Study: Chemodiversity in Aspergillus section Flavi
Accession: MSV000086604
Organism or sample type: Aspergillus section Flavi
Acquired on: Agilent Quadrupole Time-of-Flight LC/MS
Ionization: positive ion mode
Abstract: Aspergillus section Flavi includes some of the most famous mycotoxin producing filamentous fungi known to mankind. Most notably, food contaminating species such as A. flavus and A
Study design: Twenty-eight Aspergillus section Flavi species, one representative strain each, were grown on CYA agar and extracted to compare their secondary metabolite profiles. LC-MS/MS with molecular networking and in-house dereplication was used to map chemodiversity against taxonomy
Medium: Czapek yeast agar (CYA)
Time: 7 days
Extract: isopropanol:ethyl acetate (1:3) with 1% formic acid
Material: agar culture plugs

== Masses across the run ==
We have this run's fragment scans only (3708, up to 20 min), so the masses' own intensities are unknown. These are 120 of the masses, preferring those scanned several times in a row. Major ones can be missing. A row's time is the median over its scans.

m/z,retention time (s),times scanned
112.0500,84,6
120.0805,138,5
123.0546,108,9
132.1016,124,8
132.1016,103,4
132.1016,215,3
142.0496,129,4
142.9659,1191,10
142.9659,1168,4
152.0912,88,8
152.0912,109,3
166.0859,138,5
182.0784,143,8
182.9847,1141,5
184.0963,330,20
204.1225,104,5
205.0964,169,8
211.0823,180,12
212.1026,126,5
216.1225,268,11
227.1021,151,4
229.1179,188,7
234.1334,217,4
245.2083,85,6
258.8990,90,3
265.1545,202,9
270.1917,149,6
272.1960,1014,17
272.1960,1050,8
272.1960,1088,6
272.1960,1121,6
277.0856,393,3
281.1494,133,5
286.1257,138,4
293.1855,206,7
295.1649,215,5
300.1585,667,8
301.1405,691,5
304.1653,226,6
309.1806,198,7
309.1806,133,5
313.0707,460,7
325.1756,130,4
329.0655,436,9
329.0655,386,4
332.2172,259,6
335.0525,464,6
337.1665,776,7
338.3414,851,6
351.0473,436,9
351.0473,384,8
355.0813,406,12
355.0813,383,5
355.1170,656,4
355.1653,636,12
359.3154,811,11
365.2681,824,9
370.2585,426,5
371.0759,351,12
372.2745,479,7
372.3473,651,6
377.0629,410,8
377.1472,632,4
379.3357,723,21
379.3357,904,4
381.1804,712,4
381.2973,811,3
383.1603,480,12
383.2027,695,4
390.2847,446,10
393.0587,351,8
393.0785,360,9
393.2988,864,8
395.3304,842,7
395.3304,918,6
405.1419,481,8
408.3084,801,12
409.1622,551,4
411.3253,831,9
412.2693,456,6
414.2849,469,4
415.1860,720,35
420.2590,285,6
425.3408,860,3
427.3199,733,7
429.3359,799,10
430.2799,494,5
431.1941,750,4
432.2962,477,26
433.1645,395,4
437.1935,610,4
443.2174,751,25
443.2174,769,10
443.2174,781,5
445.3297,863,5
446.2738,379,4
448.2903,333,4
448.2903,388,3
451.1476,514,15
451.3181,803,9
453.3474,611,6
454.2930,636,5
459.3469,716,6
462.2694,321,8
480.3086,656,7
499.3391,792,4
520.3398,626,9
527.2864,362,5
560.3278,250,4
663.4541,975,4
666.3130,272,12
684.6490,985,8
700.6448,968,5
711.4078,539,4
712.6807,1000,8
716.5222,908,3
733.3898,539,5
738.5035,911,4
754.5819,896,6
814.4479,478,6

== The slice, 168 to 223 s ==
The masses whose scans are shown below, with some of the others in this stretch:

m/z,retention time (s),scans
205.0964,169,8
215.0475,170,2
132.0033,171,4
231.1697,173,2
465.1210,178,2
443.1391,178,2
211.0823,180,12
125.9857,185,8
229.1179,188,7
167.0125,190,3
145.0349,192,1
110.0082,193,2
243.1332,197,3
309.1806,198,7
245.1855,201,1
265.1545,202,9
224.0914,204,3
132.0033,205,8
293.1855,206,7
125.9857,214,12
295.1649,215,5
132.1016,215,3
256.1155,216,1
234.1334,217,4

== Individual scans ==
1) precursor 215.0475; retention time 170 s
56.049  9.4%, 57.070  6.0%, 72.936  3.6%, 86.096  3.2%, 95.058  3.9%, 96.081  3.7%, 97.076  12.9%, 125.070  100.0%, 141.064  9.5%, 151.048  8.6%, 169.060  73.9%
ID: Ion formula probably C8H11N2O3S+. (p = 0.80).
Peak assignments:
56.049 C3H6N+
57.070 C4H9+
97.076 C5H9N2+
125.070 C6H9N2O+
169.060 C7H9N2O3+

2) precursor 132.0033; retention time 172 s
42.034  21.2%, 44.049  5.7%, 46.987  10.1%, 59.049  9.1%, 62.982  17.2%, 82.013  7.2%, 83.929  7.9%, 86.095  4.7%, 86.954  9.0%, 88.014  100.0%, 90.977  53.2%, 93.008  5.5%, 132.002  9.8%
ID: Reads as salt cluster ion (C3H4NO2Na2+). A better scan would help confirm this. (p = 0.95)

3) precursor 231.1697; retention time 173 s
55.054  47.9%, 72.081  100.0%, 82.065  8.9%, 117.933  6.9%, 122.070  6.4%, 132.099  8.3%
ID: Likely formula C11H22N2O3 ([M+H]+, ion C11H23N2O3+). (p = 0.96). Likely class: Carboxylic acids and derivatives.
Possible structures for C11H22N2O3 [M+H]+ (probability):
Valylleucine, CC(C)CC(NC(=O)C(N)C(C)C)C(=O)O 8%
ValylIsoleucine, CCC(C)C(NC(=O)C(N)C(C)C)C(=O)O 5%
not listed 87%
Peak assignments:
55.054 C4H7+
72.081 C4H10N+
82.065 C5H8N+

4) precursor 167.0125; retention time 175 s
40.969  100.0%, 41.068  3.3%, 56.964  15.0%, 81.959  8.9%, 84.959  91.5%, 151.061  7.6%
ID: Likely inorganic or metal-containing ion. (p = 0.80)

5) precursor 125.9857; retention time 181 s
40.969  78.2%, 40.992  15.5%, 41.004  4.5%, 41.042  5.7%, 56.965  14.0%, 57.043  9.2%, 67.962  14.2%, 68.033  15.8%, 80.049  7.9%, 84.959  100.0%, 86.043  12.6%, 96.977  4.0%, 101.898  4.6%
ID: Likely inorganic or metal-containing ion. (p = 0.80)

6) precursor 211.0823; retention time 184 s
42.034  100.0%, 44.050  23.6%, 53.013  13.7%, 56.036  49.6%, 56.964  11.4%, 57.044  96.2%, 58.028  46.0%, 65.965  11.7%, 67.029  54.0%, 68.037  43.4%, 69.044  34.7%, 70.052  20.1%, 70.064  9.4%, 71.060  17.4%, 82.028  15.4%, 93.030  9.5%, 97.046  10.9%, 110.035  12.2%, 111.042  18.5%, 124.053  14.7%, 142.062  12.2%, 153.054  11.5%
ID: Likely formula C8H10N4O3 ([M+H]+, ion C8H11N4O3+). (p = 0.92). Likely class: Imidazopyrimidines.
Possible structures for C8H10N4O3 [M+H]+ (probability):
1,3,7-trimethyluric acid, Cn1c(=O)c2c(nc(O)n2C)n(C)c1=O 27%
8-methoxy-1,3-dimethyl-7H-purine-2,6-dione, COc1nc2c([nH]1)c(=O)n(C)c(=O)n2C 8%
1,3,9-trimethyluric acid, Cn1c(=O)c2[nH]c(=O)n(C)c2n(C)c1=O 7%
2-methoxy-1,7-dimethyl-9H-purine-6,8-dione, COc1nc2nc(O)n(C)c2c(=O)n1C (in silico) 3%
not listed 55%
Peak assignments:
42.034 C2H4N+
44.050 C2H6N+
53.013 C2HN2+
57.044 C2H5N2+
58.028 C2H4NO+
67.029 C3H3N2+
69.044 C3H5N2+
71.060 C3H7N2+
82.028 C4H4NO+
110.035 C4H4N3O+
111.042 C4H5N3O+•

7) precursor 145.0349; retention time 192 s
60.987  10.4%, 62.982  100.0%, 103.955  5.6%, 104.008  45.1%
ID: Likely inorganic or metal-containing ion. A better scan would help confirm this. (p = 0.72)

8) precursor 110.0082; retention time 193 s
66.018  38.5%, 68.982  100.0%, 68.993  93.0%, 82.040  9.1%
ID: Ion formula probably CH4NO5+. Some main peaks are unassigned, so the spectrum may be mixed.

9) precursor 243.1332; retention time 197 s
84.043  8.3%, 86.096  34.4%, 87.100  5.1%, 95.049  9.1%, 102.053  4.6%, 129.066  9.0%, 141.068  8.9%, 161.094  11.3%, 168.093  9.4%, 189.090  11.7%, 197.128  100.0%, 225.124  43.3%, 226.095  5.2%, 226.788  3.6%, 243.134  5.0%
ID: Likely formula C11H18N2O4 ([M+H]+, ion C11H19N2O4+). (p = 0.80). Likely class: Carboxylic acids and derivatives.
Possible structures for C11H18N2O4 [M+H]+ (probability):
3-(5-butan-2-yl-3,6-dioxopiperazin-2-yl)propanoic acid, CCC(C)C1NC(=O)C(CCC(=O)O)NC1=O 7%
PyroglutamylIsoleucine, CCC(C)C(NC(=O)C1CCC(=O)N1)C(=O)O 6%
Pyroglutamylleucine, CC(C)CC(NC(=O)C1CCC(=O)N1)C(=O)O 5%
not listed 82%
Peak assignments:
86.096 C5H12N+
95.049 C6H7O+
129.066 C5H9N2O2+
197.128 C10H17N2O2+
225.124 C11H17N2O3+
243.134 precursor

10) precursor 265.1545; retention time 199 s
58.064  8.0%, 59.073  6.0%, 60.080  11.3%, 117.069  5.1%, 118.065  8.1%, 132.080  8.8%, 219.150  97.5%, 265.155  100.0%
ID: Ion formula probably C14H21N2O3+. (p = 0.89). Likely class: Carboxylic acids and derivatives.
Possible structures for C14H21N2O3 [M]+ (probability):
C[N+](C)(C)CC(=O)NC(Cc1ccccc1)C(=O)O (in silico) 22%
not listed 78%
Peak assignments:
58.064 C3H8N+
60.080 C3H10N+
117.069 C9H9+
118.065 C8H8N+
132.080 C9H10N+
219.150 C13H19N2O+
265.155 precursor

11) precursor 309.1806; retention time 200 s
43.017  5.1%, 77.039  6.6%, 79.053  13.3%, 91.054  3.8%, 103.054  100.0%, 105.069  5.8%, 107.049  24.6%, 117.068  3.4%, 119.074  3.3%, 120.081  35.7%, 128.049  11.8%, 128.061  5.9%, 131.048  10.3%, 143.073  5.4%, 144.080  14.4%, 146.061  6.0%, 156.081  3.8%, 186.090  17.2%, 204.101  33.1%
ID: Ion formula probably C16H25N2O4+. (p = 0.90).
Possible structures for C16H25N2O4 [M]+ (probability):
C[N+](C)(C)CC(O)CC(=O)NC(Cc1ccccc1)C(=O)O (in silico) 22%
not listed 78%
Peak assignments:
43.017 C2H3O+
77.039 C6H5+
79.053 C6H7+
103.054 C8H7+
105.069 C8H9+
107.049 C7H7O+
120.081 C8H10N+
128.049 C9H6N+
131.048 C9H7O+
144.080 C10H10N+
204.101 C12H14NO2+

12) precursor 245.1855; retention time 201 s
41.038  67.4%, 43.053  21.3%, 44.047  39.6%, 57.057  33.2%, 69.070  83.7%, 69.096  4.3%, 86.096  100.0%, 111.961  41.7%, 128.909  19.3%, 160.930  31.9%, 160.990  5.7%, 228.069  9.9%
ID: Composition C12H25N2O3+; not identified further. A better scan would help confirm this. (p = 0.97).
Peak assignments:
41.038 C3H5+
69.070 C5H9+
86.096 C5H12N+

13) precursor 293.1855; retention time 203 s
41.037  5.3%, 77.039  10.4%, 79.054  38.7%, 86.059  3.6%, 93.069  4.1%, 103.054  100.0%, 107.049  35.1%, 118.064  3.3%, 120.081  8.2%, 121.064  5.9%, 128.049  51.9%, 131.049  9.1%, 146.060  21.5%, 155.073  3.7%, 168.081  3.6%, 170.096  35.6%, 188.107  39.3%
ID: Likely formula C16H24N2O3 ([M+H]+, ion C16H25N2O3+). (p = 0.86).
Possible structures for C16H24N2O3 [M+H]+ (probability):
CC(C)NCCCC(=O)NC(Cc1ccccc1)C(=O)O 49%
CC(C)NCCCC(=O)NCC(C(=O)O)c1ccccc1 13%
not listed 38%
Peak assignments:
41.037 C3H5+
77.039 C6H5+
79.054 C6H7+
93.069 C7H9+
103.054 C8H7+
107.049 C7H7O+
120.081 C8H10N+
121.064 C8H9O+
128.049 C9H6N+
131.049 C9H7O+
146.060 C9H8NO+
188.107 C12H14NO+

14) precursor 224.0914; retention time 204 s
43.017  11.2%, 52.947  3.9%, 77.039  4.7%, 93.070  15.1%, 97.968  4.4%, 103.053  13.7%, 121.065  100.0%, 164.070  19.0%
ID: Composition C11H14NO4+; not identified further. (p = 0.99).
Peak assignments:
43.017 C2H3O+
77.039 C6H5+
93.070 C7H9+
103.053 C8H7+
121.065 C8H9O+
164.070 C9H10NO2+

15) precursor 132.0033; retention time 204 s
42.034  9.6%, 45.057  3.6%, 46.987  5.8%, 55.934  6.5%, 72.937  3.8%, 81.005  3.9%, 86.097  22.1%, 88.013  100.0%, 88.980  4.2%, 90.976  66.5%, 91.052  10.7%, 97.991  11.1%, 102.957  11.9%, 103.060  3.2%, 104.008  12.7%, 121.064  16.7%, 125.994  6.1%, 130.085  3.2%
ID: Reads as salt cluster ion (C3H4NO2Na2+). A better scan would help confirm this. (p = 0.95)

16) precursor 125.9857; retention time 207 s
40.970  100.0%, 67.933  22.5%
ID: Likely inorganic or metal-containing ion. (p = 0.80)

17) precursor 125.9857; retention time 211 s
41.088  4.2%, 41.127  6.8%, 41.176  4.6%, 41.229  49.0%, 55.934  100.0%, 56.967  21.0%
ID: Likely inorganic or metal-containing ion. A better scan would help confirm this. (p = 0.62)

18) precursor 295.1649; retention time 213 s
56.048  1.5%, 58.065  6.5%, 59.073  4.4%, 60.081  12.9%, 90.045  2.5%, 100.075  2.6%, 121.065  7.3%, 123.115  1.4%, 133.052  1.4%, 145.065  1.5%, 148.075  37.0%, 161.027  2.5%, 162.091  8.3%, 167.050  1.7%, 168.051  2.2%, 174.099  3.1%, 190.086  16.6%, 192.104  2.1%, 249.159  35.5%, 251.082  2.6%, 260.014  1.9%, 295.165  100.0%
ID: Composition C15H23N2O4+; not identified further. (p = 0.98).
Peak assignments:
58.065 C3H8N+
60.081 C3H10N+
100.075 C5H10NO+
121.065 C8H9O+
148.075 C9H10NO+
162.091 C10H12NO+
167.050 C12H7O+
190.086 C11H12NO2+
249.159 C14H21N2O2+
295.165 precursor

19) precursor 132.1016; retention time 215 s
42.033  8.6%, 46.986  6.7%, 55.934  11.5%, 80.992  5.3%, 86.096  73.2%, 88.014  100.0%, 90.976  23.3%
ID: Composition C6H14NO2+; not identified further. May be an in-source fragment. Some main peaks are unassigned, so the spectrum may be mixed.

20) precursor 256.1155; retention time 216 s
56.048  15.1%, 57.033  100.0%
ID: Likely formula C10H19NO5 ([M+Na]+, ion C10H19NNaO5+). (p = 0.92). Likely class: Carboxylic acids and derivatives. Another ion of the same compound would help confirm this.
Peak assignments:
57.033 C3H5O+

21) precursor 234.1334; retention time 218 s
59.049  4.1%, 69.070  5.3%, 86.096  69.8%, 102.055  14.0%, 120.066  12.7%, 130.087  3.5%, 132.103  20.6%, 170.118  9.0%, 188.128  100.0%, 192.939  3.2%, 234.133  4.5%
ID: Elutes with scan 20, and together they fit one molecule, C10H19NO5, as [M+Na]+ there and [M+H]+ here. So this ion is probably C10H20NO5+.
Peak assignments:
69.070 C5H9+
86.096 C5H12N+
102.055 C4H8NO2+
170.118 C9H16NO2+
188.128 C9H18NO3+
234.133 precursor

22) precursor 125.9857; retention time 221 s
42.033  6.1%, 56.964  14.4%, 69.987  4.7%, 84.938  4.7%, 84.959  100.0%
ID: Likely inorganic or metal-containing ion. (p = 0.80)

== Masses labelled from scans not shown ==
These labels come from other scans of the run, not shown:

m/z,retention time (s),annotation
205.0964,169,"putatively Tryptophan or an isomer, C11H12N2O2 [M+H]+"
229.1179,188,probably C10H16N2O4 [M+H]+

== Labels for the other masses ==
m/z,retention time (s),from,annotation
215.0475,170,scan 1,tentatively C8H11N2O3S+
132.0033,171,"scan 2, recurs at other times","probably a salt cluster ion (perhaps background, or a peak's tail)"
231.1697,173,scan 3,probably C11H22N2O3 [M+H]+
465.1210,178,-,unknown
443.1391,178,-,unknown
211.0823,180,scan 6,probably C8H10N4O3 [M+H]+
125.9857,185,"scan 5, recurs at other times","probably an inorganic or metal-containing ion (perhaps background, or a peak's tail)"
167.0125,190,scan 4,probably an inorganic or metal-containing ion
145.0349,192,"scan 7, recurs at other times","probably an inorganic or metal-containing ion (perhaps background, or a peak's tail)"
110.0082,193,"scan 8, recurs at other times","tentatively CH4NO5+ (the spectrum may be mixed) (perhaps background, or a peak's tail)"
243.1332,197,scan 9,probably C11H18N2O4 [M+H]+
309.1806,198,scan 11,tentatively C16H25N2O4+
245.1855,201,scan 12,probably C12H25N2O3+
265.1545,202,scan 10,tentatively C14H21N2O3+
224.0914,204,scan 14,C11H14NO4+
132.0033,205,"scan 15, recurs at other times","probably a salt cluster ion (perhaps background, or a peak's tail)"
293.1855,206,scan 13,probably C16H24N2O3 [M+H]+
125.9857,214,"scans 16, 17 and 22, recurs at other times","probably an inorganic or metal-containing ion (perhaps background, or a peak's tail)"
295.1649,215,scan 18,C15H23N2O4+
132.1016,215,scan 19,probably C6H14NO2+ (the spectrum may be mixed)
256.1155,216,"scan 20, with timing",probably [M+Na]+ of the molecule that gives 234.1334 (C10H19NO5)
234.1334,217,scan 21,probably C10H19NO5 [M+H]+

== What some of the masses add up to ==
- At 217 s, 2 masses probably come from one molecule, C10H19NO5: 234.1334 [M+H]+ and 256.1155 [M+Na]+.